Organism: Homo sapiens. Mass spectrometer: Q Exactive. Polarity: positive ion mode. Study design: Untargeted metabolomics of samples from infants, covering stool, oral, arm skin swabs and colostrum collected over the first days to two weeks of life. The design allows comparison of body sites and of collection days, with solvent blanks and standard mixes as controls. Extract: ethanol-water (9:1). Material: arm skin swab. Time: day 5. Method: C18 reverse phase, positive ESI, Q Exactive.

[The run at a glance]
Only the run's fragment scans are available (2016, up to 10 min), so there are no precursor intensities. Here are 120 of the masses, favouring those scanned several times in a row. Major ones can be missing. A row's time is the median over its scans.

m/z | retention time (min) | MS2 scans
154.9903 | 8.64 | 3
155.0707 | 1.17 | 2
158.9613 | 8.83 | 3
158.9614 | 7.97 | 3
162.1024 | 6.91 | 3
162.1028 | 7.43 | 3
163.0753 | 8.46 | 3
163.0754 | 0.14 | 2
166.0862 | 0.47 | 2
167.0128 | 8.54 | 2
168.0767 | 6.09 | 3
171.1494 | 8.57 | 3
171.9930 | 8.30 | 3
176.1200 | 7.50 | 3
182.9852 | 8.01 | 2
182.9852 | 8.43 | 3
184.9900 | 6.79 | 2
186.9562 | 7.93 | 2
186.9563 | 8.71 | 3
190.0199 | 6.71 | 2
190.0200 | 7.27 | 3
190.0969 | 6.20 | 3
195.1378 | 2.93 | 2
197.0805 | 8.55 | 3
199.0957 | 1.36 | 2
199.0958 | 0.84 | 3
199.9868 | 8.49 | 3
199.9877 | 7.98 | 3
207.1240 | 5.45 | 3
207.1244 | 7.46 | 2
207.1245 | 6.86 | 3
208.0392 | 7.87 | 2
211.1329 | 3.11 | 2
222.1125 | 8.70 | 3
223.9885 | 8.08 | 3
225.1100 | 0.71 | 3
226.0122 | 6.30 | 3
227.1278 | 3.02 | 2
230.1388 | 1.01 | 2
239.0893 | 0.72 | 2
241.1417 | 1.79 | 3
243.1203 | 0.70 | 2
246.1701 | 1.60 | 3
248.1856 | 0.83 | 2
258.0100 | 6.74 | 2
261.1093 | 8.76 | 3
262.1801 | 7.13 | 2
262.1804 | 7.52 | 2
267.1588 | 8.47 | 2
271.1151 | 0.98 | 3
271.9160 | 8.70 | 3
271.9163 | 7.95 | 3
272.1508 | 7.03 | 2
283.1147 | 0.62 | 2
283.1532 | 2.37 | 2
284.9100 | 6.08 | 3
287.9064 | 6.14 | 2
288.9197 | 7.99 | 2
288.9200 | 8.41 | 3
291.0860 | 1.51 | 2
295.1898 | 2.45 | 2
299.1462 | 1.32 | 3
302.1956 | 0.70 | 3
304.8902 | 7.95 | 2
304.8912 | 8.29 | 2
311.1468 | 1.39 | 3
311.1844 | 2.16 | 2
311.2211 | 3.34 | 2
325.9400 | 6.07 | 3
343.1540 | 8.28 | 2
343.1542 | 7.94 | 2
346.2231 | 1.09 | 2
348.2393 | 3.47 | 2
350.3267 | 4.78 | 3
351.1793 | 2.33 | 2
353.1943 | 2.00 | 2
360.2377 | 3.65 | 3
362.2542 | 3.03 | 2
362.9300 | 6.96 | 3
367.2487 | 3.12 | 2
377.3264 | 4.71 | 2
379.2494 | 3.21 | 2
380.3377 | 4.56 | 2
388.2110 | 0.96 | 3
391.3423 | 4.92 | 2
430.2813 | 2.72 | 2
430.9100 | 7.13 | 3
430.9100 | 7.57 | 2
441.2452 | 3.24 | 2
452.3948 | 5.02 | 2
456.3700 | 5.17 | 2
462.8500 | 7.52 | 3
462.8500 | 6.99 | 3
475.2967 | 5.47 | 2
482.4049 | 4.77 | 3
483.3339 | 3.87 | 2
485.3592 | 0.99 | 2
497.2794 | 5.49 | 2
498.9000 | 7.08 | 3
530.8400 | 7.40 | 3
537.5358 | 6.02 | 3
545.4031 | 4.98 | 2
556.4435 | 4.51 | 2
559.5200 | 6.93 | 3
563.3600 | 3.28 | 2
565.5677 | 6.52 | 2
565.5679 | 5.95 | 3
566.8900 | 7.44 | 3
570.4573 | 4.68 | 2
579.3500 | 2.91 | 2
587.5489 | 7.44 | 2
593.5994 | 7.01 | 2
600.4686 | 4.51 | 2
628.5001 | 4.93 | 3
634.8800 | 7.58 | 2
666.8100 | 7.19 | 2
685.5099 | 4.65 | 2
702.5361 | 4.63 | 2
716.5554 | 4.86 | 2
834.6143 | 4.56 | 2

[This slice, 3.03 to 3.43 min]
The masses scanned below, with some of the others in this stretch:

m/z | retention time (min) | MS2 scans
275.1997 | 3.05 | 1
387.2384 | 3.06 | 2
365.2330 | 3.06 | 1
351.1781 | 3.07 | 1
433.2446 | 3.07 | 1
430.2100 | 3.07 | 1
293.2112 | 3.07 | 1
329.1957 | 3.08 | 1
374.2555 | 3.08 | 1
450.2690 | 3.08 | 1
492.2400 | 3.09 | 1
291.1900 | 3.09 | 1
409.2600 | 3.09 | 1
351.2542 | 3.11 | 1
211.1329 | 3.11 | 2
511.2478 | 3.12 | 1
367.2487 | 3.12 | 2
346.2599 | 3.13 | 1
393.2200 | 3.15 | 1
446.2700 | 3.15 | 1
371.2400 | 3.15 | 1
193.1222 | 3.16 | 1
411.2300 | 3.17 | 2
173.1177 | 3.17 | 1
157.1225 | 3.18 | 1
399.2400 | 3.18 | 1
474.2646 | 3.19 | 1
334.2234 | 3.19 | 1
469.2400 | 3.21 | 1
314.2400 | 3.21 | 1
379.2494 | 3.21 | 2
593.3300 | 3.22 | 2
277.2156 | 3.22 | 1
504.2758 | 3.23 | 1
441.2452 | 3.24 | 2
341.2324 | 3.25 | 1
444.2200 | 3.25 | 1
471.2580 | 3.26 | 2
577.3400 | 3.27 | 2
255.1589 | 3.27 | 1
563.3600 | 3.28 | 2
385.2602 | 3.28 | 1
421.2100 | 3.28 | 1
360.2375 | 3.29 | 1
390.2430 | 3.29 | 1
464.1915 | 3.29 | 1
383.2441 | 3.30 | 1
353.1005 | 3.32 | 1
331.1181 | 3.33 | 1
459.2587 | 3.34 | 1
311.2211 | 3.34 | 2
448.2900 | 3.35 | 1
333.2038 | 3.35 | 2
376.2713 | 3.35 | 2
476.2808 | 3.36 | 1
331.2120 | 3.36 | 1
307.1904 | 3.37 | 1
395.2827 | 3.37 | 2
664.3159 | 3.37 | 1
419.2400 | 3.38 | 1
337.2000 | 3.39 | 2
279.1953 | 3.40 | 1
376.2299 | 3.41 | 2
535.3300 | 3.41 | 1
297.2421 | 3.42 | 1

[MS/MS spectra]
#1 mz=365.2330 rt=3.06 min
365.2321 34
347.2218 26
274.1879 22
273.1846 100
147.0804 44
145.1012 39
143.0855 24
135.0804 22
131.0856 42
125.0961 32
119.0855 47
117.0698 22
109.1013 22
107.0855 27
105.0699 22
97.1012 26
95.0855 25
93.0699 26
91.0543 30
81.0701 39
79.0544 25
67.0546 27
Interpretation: The ion is C21H33O5+.
Annotated peaks:
- 365.2321 = precursor
- 347.2218 = C21H31O4+ loss of H2O
- 273.1846 = C18H25O2+ loss of C3H8O3
- 147.0804 = C10H11O+
- 145.1012 = C11H13+
- 143.0855 = C11H11+
- 135.0804 = C9H11O+
- 131.0856 = C10H11+
- 125.0961 = C8H13O+
- 119.0855 = C9H11+
- 117.0698 = C9H9+
- 109.1013 = C8H13+
- 107.0855 = C8H11+
- 105.0699 = C8H9+
- 97.1012 = C7H13+
- 95.0855 = C7H11+
- 93.0699 = C7H9+
- 91.0543 = C7H7+
- 81.0701 = C6H9+
- 79.0544 = C6H7+
- 67.0546 = C5H7+

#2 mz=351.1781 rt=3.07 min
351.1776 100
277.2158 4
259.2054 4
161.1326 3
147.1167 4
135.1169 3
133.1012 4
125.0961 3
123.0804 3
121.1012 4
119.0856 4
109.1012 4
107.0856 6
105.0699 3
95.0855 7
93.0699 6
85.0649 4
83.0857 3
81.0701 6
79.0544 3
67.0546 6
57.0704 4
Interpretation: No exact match. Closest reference: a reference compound, CC(=O)OC1C(O)C(C)(O)C(C=CC(=O)O)C2(C)CCCC(C)(C)C12 ([M+Na]+ 377.1935), shifted by -26.0157 (-C2H2). (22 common, 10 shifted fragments) Ion C17H28NaO6+, neutral C17H28O6. Treat the relationship as a lead only.
Annotated peaks:
- 351.1776 = precursor
- 161.1326 = C12H17+ loss of C5H11NaO6
- 147.1167 = C11H15+
- 135.1169 = C10H15+
- 133.1012 = C10H13+
- 125.0961 = C8H13O+
- 119.0856 = C9H11+
- 109.1012 = C8H13+
- 107.0856 = C8H11+
- 105.0699 = C8H9+
- 95.0855 = C7H11+
- 93.0699 = C7H9+
- 85.0649 = C5H9O+
- 83.0857 = C6H11+
- 81.0701 = C6H9+
- 79.0544 = C6H7+
- 67.0546 = C5H7+
- 57.0704 = C4H9+

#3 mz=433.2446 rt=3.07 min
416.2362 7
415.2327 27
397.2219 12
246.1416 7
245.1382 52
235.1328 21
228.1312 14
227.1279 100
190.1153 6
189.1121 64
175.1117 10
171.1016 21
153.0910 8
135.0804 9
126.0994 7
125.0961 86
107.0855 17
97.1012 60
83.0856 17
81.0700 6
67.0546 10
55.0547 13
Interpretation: Tentative composition C21H37O9+.
Annotated peaks:
- 415.2327 = C21H35O8+ loss of H2O
- 397.2219 = C21H33O7+ loss of 2 H2O
- 245.1382 = C12H21O5+ loss of C9H16O4
- 235.1328 = C14H19O3+
- 227.1279 = C12H19O4+
- 189.1121 = C9H17O4+
- 175.1117 = C12H15O+
- 171.1016 = C9H15O3+
- 153.0910 = C9H13O2+
- 135.0804 = C9H11O+
- 125.0961 = C8H13O+
- 107.0855 = C8H11+
- 97.1012 = C7H13+
- 83.0856 = C6H11+
- 81.0700 = C6H9+
- 67.0546 = C5H7+
- 55.0547 = C4H7+

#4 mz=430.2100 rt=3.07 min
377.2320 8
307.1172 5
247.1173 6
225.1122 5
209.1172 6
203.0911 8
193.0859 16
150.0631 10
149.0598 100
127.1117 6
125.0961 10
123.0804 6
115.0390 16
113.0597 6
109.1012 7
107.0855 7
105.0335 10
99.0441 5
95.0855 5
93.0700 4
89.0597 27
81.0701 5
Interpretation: Likely formula C20H28O9 ([M+NH4]+, ion C20H32NO9+).
Ranked candidates for C20H28O9 [M+NH4]+:
- O=C(CCCC(=O)OCCOCCOC(=O)c1ccccc1)OCCOCCO (in silico) 0.13
- other 0.87
Annotated peaks:
- 247.1173 = C11H19O6+ loss of C9H13NO3
- 225.1122 = C12H17O4+
- 209.1172 = C12H17O3+
- 203.0911 = C9H15O5+
- 193.0859 = C11H13O3+
- 149.0598 = C9H9O2+
- 127.1117 = C8H15O+
- 125.0961 = C8H13O+
- 115.0390 = C5H7O3+
- 113.0597 = C6H9O2+
- 109.1012 = C8H13+
- 107.0855 = C8H11+
- 105.0335 = C7H5O+
- 99.0441 = C5H7O2+
- 95.0855 = C7H11+
- 93.0700 = C7H9+
- 89.0597 = C4H9O2+
- 81.0701 = C6H9+

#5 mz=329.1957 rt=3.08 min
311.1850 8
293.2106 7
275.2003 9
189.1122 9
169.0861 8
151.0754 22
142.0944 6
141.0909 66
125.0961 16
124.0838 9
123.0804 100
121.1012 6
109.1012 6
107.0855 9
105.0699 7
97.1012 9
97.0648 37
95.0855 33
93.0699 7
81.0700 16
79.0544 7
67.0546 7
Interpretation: Appears at about the same time as scan 2, and together they fit one molecule, C17H28O6, as [M+Na]+ there and [M+H]+ here. That would make the ion C17H29O6+.
Annotated peaks:
- 311.1850 = C17H27O5+ loss of H2O
- 189.1122 = C9H17O4+ loss of C8H12O2
- 169.0861 = C9H13O3+ loss of C8H16O3
- 151.0754 = C9H11O2+ loss of C8H18O4
- 141.0909 = C8H13O2+ loss of C9H16O4
- 125.0961 = C8H13O+
- 109.1012 = C8H13+
- 107.0855 = C8H11+
- 105.0699 = C8H9+
- 97.1012 = C7H13+
- 97.0648 = C6H9O+
- 95.0855 = C7H11+
- 93.0699 = C7H9+
- 81.0700 = C6H9+
- 79.0544 = C6H7+
- 67.0546 = C5H7+

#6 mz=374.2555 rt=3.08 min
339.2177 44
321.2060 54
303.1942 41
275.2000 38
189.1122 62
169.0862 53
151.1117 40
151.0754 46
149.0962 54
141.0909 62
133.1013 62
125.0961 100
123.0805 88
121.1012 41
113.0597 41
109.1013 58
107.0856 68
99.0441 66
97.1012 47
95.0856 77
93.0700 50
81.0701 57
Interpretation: Likely formula C19H32O6 ([M+NH4]+, ion C19H36NO6+).
Annotated peaks:
- 339.2177 = C19H31O5+ loss of H2O + NH3
- 321.2060 = C19H29O4+ loss of 2 H2O + NH3
- 303.1942 = C19H27O3+
- 275.2000 = C18H27O2+
- 189.1122 = C9H17O4+ loss of C10H19NO2
- 169.0862 = C9H13O3+
- 151.1117 = C10H15O+
- 151.0754 = C9H11O2+
- 149.0962 = C10H13O+
- 141.0909 = C8H13O2+
- 133.1013 = C10H13+
- 125.0961 = C8H13O+
- 113.0597 = C6H9O2+
- 109.1013 = C8H13+
- 107.0856 = C8H11+
- 99.0441 = C5H7O2+
- 97.1012 = C7H13+
- 95.0856 = C7H11+
- 93.0700 = C7H9+
- 81.0701 = C6H9+

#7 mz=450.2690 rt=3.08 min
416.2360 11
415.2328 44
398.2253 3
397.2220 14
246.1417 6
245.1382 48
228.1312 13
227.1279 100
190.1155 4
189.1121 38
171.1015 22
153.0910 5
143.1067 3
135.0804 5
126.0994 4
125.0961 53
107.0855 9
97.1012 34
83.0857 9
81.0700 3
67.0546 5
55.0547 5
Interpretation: Tentative composition C21H40NO9+.
Annotated peaks:
- 415.2328 = C21H35O8+ loss of H2O + NH3
- 397.2220 = C21H33O7+ loss of 2 H2O + NH3
- 245.1382 = C12H21O5+
- 227.1279 = C12H19O4+
- 189.1121 = C9H17O4+
- 171.1015 = C9H15O3+
- 153.0910 = C9H13O2+
- 135.0804 = C9H11O+
- 125.0961 = C8H13O+
- 107.0855 = C8H11+
- 97.1012 = C7H13+
- 83.0857 = C6H11+
- 67.0546 = C5H7+
- 55.0547 = C4H7+

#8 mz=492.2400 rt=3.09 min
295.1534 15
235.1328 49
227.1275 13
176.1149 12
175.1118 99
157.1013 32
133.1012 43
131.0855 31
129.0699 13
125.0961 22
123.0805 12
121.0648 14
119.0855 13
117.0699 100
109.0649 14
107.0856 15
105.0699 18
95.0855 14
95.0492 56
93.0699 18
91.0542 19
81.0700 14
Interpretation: Likely formula C22H34O11 ([M+NH4]+, ion C22H38NO11+). This scan alone may not settle the call.
Annotated peaks:
- 295.1534 = C16H23O5+ loss of C6H15NO6
- 235.1328 = C14H19O3+
- 227.1275 = C12H19O4+
- 175.1118 = C12H15O+
- 157.1013 = C12H13+
- 133.1012 = C10H13+
- 131.0855 = C10H11+
- 129.0699 = C10H9+
- 125.0961 = C8H13O+
- 121.0648 = C8H9O+
- 119.0855 = C9H11+
- 117.0699 = C9H9+
- 109.0649 = C7H9O+
- 107.0856 = C8H11+
- 105.0699 = C8H9+
- 95.0855 = C7H11+
- 95.0492 = C6H7O+
- 93.0699 = C7H9+
- 91.0542 = C7H7+
- 81.0700 = C6H9+

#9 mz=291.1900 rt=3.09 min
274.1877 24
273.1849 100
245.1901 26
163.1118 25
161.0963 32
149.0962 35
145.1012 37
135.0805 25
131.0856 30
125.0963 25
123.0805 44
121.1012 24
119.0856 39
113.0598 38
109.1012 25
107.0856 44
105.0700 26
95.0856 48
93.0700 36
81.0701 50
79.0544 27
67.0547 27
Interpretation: Small ions: 145.1012 C11H13+, 131.0856 C10H11+, 119.0856 C9H11+, 109.1012 C8H13+, 107.0856 C8H11+, 105.0700 C8H9+, 95.0856 C7H11+, 93.0700 C7H9+, 81.0701 C6H9+, 79.0544 C6H7+, 67.0547 C5H7+.

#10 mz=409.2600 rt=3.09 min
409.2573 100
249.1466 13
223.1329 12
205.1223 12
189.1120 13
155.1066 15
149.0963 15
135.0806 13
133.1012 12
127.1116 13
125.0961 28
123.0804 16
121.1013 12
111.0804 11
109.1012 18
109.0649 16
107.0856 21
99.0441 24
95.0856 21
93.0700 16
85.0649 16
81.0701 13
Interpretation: Tentative composition C23H37O6+. This spectrum alone may not be enough to confirm it.
Annotated peaks:
- 409.2573 = precursor
- 223.1329 = C13H19O3+ loss of C10H18O3
- 205.1223 = C13H17O2+
- 189.1120 = C9H17O4+
- 155.1066 = C9H15O2+
- 149.0963 = C10H13O+
- 135.0806 = C9H11O+
- 133.1012 = C10H13+
- 127.1116 = C8H15O+
- 125.0961 = C8H13O+
- 111.0804 = C7H11O+
- 109.1012 = C8H13+
- 109.0649 = C7H9O+
- 107.0856 = C8H11+
- 99.0441 = C5H7O2+
- 95.0856 = C7H11+
- 93.0700 = C7H9+
- 85.0649 = C5H9O+
- 81.0701 = C6H9+

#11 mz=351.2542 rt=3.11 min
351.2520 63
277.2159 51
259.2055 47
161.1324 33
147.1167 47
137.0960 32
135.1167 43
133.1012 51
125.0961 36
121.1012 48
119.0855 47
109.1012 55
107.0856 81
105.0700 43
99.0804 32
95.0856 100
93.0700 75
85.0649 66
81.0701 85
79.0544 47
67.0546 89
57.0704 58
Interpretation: Level 3: related to FA 18:3;O, with +C3H4O (+56.0262 Da). 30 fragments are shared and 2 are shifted. That gives C21H34O4 ([M+H]+). Treat the relationship as a lead only.
Annotated peaks:
- 351.2520 = precursor
- 277.2159 = C18H29O2+ loss of C3H6O2
- 161.1324 = C12H17+ loss of C9H18O4
- 147.1167 = C11H15+
- 137.0960 = C9H13O+
- 135.1167 = C10H15+
- 133.1012 = C10H13+
- 125.0961 = C8H13O+
- 119.0855 = C9H11+
- 109.1012 = C8H13+
- 107.0856 = C8H11+
- 105.0700 = C8H9+
- 99.0804 = C6H11O+
- 95.0856 = C7H11+
- 93.0700 = C7H9+
- 81.0701 = C6H9+
- 79.0544 = C6H7+
- 67.0546 = C5H7+
- 57.0704 = C4H9+

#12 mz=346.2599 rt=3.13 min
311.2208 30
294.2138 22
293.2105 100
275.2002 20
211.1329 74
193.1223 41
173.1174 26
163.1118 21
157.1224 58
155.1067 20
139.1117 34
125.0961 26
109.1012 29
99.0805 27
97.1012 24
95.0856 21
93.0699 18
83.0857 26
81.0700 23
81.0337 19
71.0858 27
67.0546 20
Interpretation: Likely formula C18H32O5 ([M+NH4]+, ion C18H36NO5+).
Annotated peaks:
- 311.2208 = C18H31O4+ loss of H2O + NH3
- 293.2105 = C18H29O3+ loss of 2 H2O + NH3
- 275.2002 = C18H27O2+
- 173.1174 = C9H17O3+ loss of C9H19NO2
- 163.1118 = C11H15O+
- 157.1224 = C9H17O2+ loss of C9H19NO3
- 155.1067 = C9H15O2+ loss of C9H21NO3
- 139.1117 = C9H15O+
- 125.0961 = C8H13O+
- 109.1012 = C8H13+
- 99.0805 = C6H11O+
- 97.1012 = C7H13+
- 95.0856 = C7H11+
- 93.0699 = C7H9+
- 83.0857 = C6H11+
- 81.0700 = C6H9+
- 81.0337 = C5H5O+
- 71.0858 = C5H11+
- 67.0546 = C5H7+

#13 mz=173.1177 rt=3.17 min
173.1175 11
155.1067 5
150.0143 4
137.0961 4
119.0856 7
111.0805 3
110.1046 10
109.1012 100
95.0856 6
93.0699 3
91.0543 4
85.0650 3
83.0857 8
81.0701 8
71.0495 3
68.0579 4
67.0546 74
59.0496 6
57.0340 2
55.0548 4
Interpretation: The ion is C9H17O3+.
Annotated peaks:
- 173.1175 = precursor
- 155.1067 = C9H15O2+ loss of H2O
- 119.0856 = C9H11+ loss of 3 H2O
- 109.1012 = C8H13+ loss of CH2O2 + H2O
- 95.0856 = C7H11+ loss of C2H6O3
- 83.0857 = C6H11+ loss of C3H6O3
- 81.0701 = C6H9+ loss of C3H8O3
- 67.0546 = C5H7+ loss of C4H10O3
- 59.0496 = C3H7O+ loss of C6H10O2

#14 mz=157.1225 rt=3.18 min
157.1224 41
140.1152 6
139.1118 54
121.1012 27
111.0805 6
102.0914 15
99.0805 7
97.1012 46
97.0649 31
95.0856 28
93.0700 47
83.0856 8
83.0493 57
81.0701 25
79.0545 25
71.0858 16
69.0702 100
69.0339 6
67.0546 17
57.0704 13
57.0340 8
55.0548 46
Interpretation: The ion is C9H17O2+.
Annotated peaks:
- 157.1224 = precursor
- 139.1118 = C9H15O+ loss of H2O
- 111.0805 = C7H11O+ loss of C2H6O
- 99.0805 = C6H11O+ loss of C3H6O
- 97.1012 = C7H13+ loss of C2H4O2
- 97.0649 = C6H9O+ loss of C3H8O
- 95.0856 = C7H11+ loss of C2H6O2
- 93.0700 = C7H9+
- 83.0856 = C6H11+ loss of C3H6O2
- 83.0493 = C5H7O+ loss of C4H10O
- 81.0701 = C6H9+ loss of C3H8O2
- 79.0545 = C6H7+
- 71.0858 = C5H11+ loss of C4H6O2
- 69.0702 = C5H9+ loss of C4H8O2
- 69.0339 = C4H5O+ loss of C5H12O
- 67.0546 = C5H7+ loss of C4H10O2
- 57.0704 = C4H9+ loss of C5H8O2
- 57.0340 = C3H5O+ loss of C6H12O
- 55.0548 = C4H7+ loss of C5H10O2

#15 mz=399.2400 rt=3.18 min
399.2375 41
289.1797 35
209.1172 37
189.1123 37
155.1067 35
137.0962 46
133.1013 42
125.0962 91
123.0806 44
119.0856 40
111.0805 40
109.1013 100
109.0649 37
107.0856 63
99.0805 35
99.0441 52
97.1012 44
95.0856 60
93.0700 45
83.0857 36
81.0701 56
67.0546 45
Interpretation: Tentative composition C21H35O7+.
Annotated peaks:
- 399.2375 = precursor
- 289.1797 = C18H25O3+
- 209.1172 = C12H17O3+ loss of C9H18O4
- 189.1123 = C9H17O4+
- 155.1067 = C9H15O2+
- 137.0962 = C9H13O+
- 133.1013 = C10H13+
- 125.0962 = C8H13O+
- 119.0856 = C9H11+
- 111.0805 = C7H11O+
- 109.1013 = C8H13+
- 109.0649 = C7H9O+
- 107.0856 = C8H11+
- 99.0805 = C6H11O+
- 99.0441 = C5H7O2+
- 97.1012 = C7H13+
- 95.0856 = C7H11+
- 93.0700 = C7H9+
- 83.0857 = C6H11+
- 81.0701 = C6H9+
- 67.0546 = C5H7+

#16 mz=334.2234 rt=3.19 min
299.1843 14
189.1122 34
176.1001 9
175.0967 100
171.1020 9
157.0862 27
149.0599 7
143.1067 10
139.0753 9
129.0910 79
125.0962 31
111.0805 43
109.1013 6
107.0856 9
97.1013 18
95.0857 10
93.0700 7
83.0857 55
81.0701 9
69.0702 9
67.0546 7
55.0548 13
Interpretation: Likely formula C16H28O6 ([M+NH4]+, ion C16H32NO6+).
Annotated peaks:
- 299.1843 = C16H27O5+ loss of H2O + NH3
- 189.1122 = C9H17O4+ loss of C7H15NO2
- 175.0967 = C8H15O4+ loss of C8H17NO2
- 171.1020 = C9H15O3+ loss of C7H17NO3
- 157.0862 = C8H13O3+ loss of C8H19NO3
- 149.0599 = C9H9O2+
- 143.1067 = C8H15O2+ loss of C8H17NO4
- 139.0753 = C8H11O2+
- 129.0910 = C7H13O2+
- 125.0962 = C8H13O+
- 111.0805 = C7H11O+
- 109.1013 = C8H13+
- 107.0856 = C8H11+
- 97.1013 = C7H13+
- 95.0857 = C7H11+
- 93.0700 = C7H9+
- 83.0857 = C6H11+
- 81.0701 = C6H9+
- 69.0702 = C5H9+
- 67.0546 = C5H7+
- 55.0548 = C4H7+

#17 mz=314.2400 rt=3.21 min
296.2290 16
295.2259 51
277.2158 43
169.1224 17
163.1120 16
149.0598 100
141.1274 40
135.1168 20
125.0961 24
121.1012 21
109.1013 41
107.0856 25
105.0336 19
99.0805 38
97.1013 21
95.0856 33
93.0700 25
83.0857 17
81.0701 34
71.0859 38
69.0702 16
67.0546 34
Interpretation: Tentative composition C18H33O4+. The selected precursor is its M+1 isotope peak.

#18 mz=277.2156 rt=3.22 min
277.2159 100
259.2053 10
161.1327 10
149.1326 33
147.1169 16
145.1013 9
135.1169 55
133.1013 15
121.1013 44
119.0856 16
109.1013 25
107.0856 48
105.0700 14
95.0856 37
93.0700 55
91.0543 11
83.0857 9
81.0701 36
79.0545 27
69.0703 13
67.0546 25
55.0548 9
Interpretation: The ion is C18H29O2+.
Annotated peaks:
- 277.2159 = precursor
- 259.2053 = C18H27O+ loss of H2O
- 161.1327 = C12H17+ loss of C6H12O2
- 149.1326 = C11H17+ loss of C7H12O2
- 147.1169 = C11H15+ loss of C7H14O2
- 145.1013 = C11H13+ loss of C7H16O2
- 135.1169 = C10H15+ loss of C8H14O2
- 133.1013 = C10H13+ loss of C8H16O2
- 119.0856 = C9H11+ loss of C9H18O2
- 109.1013 = C8H13+ loss of C10H16O2
- 107.0856 = C8H11+ loss of C10H18O2
- 105.0700 = C8H9+ loss of C10H20O2
- 95.0856 = C7H11+ loss of C11H18O2
- 93.0700 = C7H9+ loss of C11H20O2
- 91.0543 = C7H7+ loss of C11H22O2
- 83.0857 = C6H11+ loss of C12H18O2
- 81.0701 = C6H9+ loss of C12H20O2
- 79.0545 = C6H7+ loss of C12H22O2
- 69.0703 = C5H9+
- 67.0546 = C5H7+
- 55.0548 = C4H7+

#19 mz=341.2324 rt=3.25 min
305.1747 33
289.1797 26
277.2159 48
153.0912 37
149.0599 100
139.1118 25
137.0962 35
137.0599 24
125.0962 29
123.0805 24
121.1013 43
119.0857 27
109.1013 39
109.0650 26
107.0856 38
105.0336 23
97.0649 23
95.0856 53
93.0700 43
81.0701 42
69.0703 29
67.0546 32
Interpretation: Likely formula C19H32O5 ([M+H]+, ion C19H33O5+).
Annotated peaks:
- 289.1797 = C18H25O3+
- 277.2159 = C18H29O2+ loss of CH2O2 + H2O
- 153.0912 = C9H13O2+ loss of C10H20O3
- 149.0599 = C9H9O2+
- 139.1118 = C9H15O+
- 137.0962 = C9H13O+
- 137.0599 = C8H9O2+
- 125.0962 = C8H13O+
- 119.0857 = C9H11+
- 109.1013 = C8H13+
- 109.0650 = C7H9O+
- 107.0856 = C8H11+
- 105.0336 = C7H5O+
- 97.0649 = C6H9O+
- 95.0856 = C7H11+
- 93.0700 = C7H9+
- 81.0701 = C6H9+
- 69.0703 = C5H9+
- 67.0546 = C5H7+

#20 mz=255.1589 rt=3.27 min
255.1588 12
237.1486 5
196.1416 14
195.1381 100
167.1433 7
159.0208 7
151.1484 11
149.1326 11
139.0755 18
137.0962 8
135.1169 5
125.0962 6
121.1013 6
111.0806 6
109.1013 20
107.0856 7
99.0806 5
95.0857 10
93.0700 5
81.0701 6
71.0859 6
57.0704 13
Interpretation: The ion is C14H23O4+.
Annotated peaks:
- 255.1588 = precursor
- 237.1486 = C14H21O3+ loss of H2O
- 195.1381 = C12H19O2+ loss of C2H4O2
- 167.1433 = C11H19O+ loss of C3H4O3
- 151.1484 = C11H19+ loss of C3H4O4
- 149.1326 = C11H17+ loss of C3H6O4
- 139.0755 = C8H11O2+ loss of C6H12O2
- 137.0962 = C9H13O+ loss of C5H10O3
- 135.1169 = C10H15+ loss of C4H8O4
- 125.0962 = C8H13O+ loss of C6H10O3
- 111.0806 = C7H11O+ loss of C7H12O3
- 109.1013 = C8H13+ loss of C6H10O4
- 107.0856 = C8H11+ loss of C6H12O4
- 99.0806 = C6H11O+ loss of C8H12O3
- 95.0857 = C7H11+ loss of C7H12O4
- 93.0700 = C7H9+ loss of C7H14O4
- 81.0701 = C6H9+ loss of C8H14O4
- 71.0859 = C5H11+ loss of C9H12O4
- 57.0704 = C4H9+ loss of C10H14O4

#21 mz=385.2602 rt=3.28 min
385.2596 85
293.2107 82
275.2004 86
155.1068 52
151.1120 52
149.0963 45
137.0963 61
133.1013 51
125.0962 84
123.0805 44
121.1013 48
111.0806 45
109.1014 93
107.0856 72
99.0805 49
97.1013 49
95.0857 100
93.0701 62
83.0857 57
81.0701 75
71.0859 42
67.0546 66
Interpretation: The ion is C21H37O6+. Another ion of the same compound would help confirm this.
Annotated peaks:
- 385.2596 = precursor
- 293.2107 = C18H29O3+ loss of C3H8O3
- 275.2004 = C18H27O2+
- 155.1068 = C9H15O2+
- 151.1120 = C10H15O+
- 149.0963 = C10H13O+
- 137.0963 = C9H13O+
- 133.1013 = C10H13+
- 125.0962 = C8H13O+
- 111.0806 = C7H11O+
- 109.1014 = C8H13+
- 107.0856 = C8H11+
- 99.0805 = C6H11O+
- 97.1013 = C7H13+
- 95.0857 = C7H11+
- 93.0701 = C7H9+
- 83.0857 = C6H11+
- 81.0701 = C6H9+
- 71.0859 = C5H11+
- 67.0546 = C5H7+

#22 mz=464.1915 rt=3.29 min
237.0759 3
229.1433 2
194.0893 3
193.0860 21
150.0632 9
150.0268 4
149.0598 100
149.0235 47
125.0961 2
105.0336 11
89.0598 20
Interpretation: Likely formula C23H26O9 ([M+NH4]+, ion C23H30NO9+).
Ranked candidates for C23H26O9 [M+NH4]+:
- O=C(OCCOCCOC(=O)c1ccccc1C(=O)OCCOCCO)c1ccccc1 (in silico) 0.23
- other 0.77
Annotated peaks:
- 193.0860 = C11H13O3+
- 149.0598 = C9H9O2+
- 149.0235 = C8H5O3+
- 105.0336 = C7H5O+
- 89.0598 = C4H9O2+

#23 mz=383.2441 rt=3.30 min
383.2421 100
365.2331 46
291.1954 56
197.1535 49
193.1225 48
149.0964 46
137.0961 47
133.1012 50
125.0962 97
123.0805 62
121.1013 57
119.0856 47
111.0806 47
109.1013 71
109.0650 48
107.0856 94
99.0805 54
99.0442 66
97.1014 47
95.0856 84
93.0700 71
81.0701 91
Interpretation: Tentative composition C21H35O6+.
Annotated peaks:
- 383.2421 = precursor
- 365.2331 = C21H33O5+ loss of H2O
- 291.1954 = C18H27O3+ loss of C3H8O3
- 197.1535 = C12H21O2+ loss of C9H14O4
- 193.1225 = C12H17O2+ loss of C9H18O4
- 149.0964 = C10H13O+
- 137.0961 = C9H13O+
- 133.1012 = C10H13+
- 125.0962 = C8H13O+
- 119.0856 = C9H11+
- 111.0806 = C7H11O+
- 109.1013 = C8H13+
- 109.0650 = C7H9O+
- 107.0856 = C8H11+
- 99.0805 = C6H11O+
- 99.0442 = C5H7O2+
- 97.1014 = C7H13+
- 95.0856 = C7H11+
- 93.0700 = C7H9+
- 81.0701 = C6H9+

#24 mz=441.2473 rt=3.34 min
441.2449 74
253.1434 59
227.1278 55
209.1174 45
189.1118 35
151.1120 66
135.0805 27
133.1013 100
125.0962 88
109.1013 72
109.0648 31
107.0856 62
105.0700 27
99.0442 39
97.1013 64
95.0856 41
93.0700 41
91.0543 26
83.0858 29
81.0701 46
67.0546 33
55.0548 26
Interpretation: Tentative composition C23H37O8+.
Annotated peaks:
- 441.2449 = precursor
- 253.1434 = C14H21O4+ loss of C9H16O4
- 227.1278 = C12H19O4+
- 209.1174 = C12H17O3+
- 189.1118 = C9H17O4+
- 151.1120 = C10H15O+
- 135.0805 = C9H11O+
- 133.1013 = C10H13+
- 125.0962 = C8H13O+
- 109.1013 = C8H13+
- 109.0648 = C7H9O+
- 107.0856 = C8H11+
- 105.0700 = C8H9+
- 99.0442 = C5H7O2+
- 97.1013 = C7H13+
- 95.0856 = C7H11+
- 93.0700 = C7H9+
- 91.0543 = C7H7+
- 83.0858 = C6H11+
- 81.0701 = C6H9+
- 67.0546 = C5H7+
- 55.0548 = C4H7+

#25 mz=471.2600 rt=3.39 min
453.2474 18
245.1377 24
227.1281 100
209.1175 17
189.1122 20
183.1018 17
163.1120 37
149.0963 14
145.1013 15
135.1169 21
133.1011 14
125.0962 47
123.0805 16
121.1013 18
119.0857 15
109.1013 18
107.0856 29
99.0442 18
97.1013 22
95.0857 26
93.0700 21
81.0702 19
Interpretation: Likely formula C24H38O9 ([M+H]+, ion C24H39O9+).
Annotated peaks:
- 453.2474 = C24H37O8+ loss of H2O
- 245.1377 = C12H21O5+
- 227.1281 = C12H19O4+
- 209.1175 = C12H17O3+
- 189.1122 = C9H17O4+
- 183.1018 = C10H15O3+
- 163.1120 = C11H15O+
- 149.0963 = C10H13O+
- 145.1013 = C11H13+
- 135.1169 = C10H15+
- 133.1011 = C10H13+
- 125.0962 = C8H13O+
- 119.0857 = C9H11+
- 109.1013 = C8H13+
- 107.0856 = C8H11+
- 99.0442 = C5H7O2+
- 97.1013 = C7H13+
- 95.0857 = C7H11+
- 93.0700 = C7H9+
- 81.0702 = C6H9+

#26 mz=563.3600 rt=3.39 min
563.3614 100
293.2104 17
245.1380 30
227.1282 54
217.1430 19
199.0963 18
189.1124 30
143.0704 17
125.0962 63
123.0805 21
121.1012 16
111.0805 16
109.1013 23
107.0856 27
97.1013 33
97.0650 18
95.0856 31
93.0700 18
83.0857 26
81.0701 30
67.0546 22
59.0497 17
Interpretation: Small ions: 109.1013 C8H13+, 107.0856 C8H11+, 97.1013 C7H13+, 95.0856 C7H11+, 93.0700 C7H9+, 83.0857 C6H11+, 81.0701 C6H9+, 67.0546 C5H7+, 59.0497 C3H7O+. Candidate ion formulas, none certain: C32H51O8+ 0.21.

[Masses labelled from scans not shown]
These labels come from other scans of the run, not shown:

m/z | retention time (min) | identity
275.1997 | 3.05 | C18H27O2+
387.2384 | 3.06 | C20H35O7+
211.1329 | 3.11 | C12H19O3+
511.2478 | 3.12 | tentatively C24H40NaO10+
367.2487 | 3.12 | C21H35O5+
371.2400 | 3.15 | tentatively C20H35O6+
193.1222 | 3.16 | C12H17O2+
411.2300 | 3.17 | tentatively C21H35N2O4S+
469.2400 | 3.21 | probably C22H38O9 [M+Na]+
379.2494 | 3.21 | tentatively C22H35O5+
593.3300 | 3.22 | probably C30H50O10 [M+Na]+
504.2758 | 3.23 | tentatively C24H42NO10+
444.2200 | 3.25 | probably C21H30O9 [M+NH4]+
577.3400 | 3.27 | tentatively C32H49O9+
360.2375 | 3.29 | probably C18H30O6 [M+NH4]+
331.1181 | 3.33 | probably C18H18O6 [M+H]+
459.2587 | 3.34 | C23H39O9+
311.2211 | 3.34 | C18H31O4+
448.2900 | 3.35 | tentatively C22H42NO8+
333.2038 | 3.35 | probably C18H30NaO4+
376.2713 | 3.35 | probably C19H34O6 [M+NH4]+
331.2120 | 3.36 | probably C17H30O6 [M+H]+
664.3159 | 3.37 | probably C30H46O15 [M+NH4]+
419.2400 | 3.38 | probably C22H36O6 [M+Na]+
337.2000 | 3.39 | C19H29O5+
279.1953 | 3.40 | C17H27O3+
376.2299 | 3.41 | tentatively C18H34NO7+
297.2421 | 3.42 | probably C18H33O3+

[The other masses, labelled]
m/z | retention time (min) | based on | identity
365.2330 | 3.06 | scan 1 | C21H33O5+
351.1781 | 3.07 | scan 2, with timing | probably [M+Na]+ of the molecule that gives 329.1957 (C17H28O6)
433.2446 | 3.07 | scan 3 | tentatively C21H37O9+
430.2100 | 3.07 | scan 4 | probably C20H28O9 [M+NH4]+
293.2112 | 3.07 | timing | probably [M+H-2H2O]+ of the molecule that gives 346.2599 (C18H32O5)
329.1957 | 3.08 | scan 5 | probably C17H28O6 [M+H]+
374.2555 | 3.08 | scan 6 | probably C19H32O6 [M+NH4]+
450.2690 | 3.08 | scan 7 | tentatively C21H40NO9+
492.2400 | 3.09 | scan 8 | probably C22H34O11 [M+NH4]+
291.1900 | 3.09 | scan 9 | unassigned
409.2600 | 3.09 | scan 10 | tentatively C23H37O6+
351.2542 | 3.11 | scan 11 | probably C21H34O4 [M+H]+
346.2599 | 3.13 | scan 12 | probably C18H32O5 [M+NH4]+
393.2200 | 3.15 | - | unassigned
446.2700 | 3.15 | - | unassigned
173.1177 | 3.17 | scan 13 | C9H17O3+
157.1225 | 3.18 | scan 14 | C9H17O2+
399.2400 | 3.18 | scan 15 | tentatively C21H35O7+
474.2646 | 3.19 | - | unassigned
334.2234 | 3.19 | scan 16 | probably C16H28O6 [M+NH4]+
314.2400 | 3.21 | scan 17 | perhaps an isotope peak of C18H33O4+
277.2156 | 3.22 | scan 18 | C18H29O2+
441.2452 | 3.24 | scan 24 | tentatively C23H37O8+
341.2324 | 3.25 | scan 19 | probably C19H32O5 [M+H]+
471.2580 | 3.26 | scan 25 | probably C24H38O9 [M+H]+
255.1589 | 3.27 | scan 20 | C14H23O4+
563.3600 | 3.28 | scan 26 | unassigned
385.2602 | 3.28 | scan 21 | probably C21H37O6+
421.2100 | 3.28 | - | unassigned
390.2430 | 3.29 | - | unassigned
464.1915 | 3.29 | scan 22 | probably C23H26O9 [M+NH4]+
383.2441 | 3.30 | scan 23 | tentatively C21H35O6+
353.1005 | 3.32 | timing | probably [M+Na]+ of the molecule that gives 331.1181 (C18H18O6)
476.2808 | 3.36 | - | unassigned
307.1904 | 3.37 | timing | probably [M+H-2H2O]+ of the molecule that gives 360.2375 (C18H30O6)
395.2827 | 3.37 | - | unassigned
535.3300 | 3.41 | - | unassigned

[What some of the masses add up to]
- At 3.08 min, 2 masses probably come from one molecule, C17H28O6: 329.1957 [M+H]+ and 351.1781 [M+Na]+.
- At 3.13 min, 2 masses probably come from one molecule, C18H32O5: 346.2599 [M+NH4]+ and 293.2112 [M+H-2H2O]+.
- At 3.29 min, 2 masses probably come from one molecule, C18H30O6: 360.2375 [M+NH4]+ and 307.1904 [M+H-2H2O]+.
- At 3.33 min, 2 masses probably come from one molecule, C18H18O6: 331.1181 [M+H]+ and 353.1005 [M+Na]+.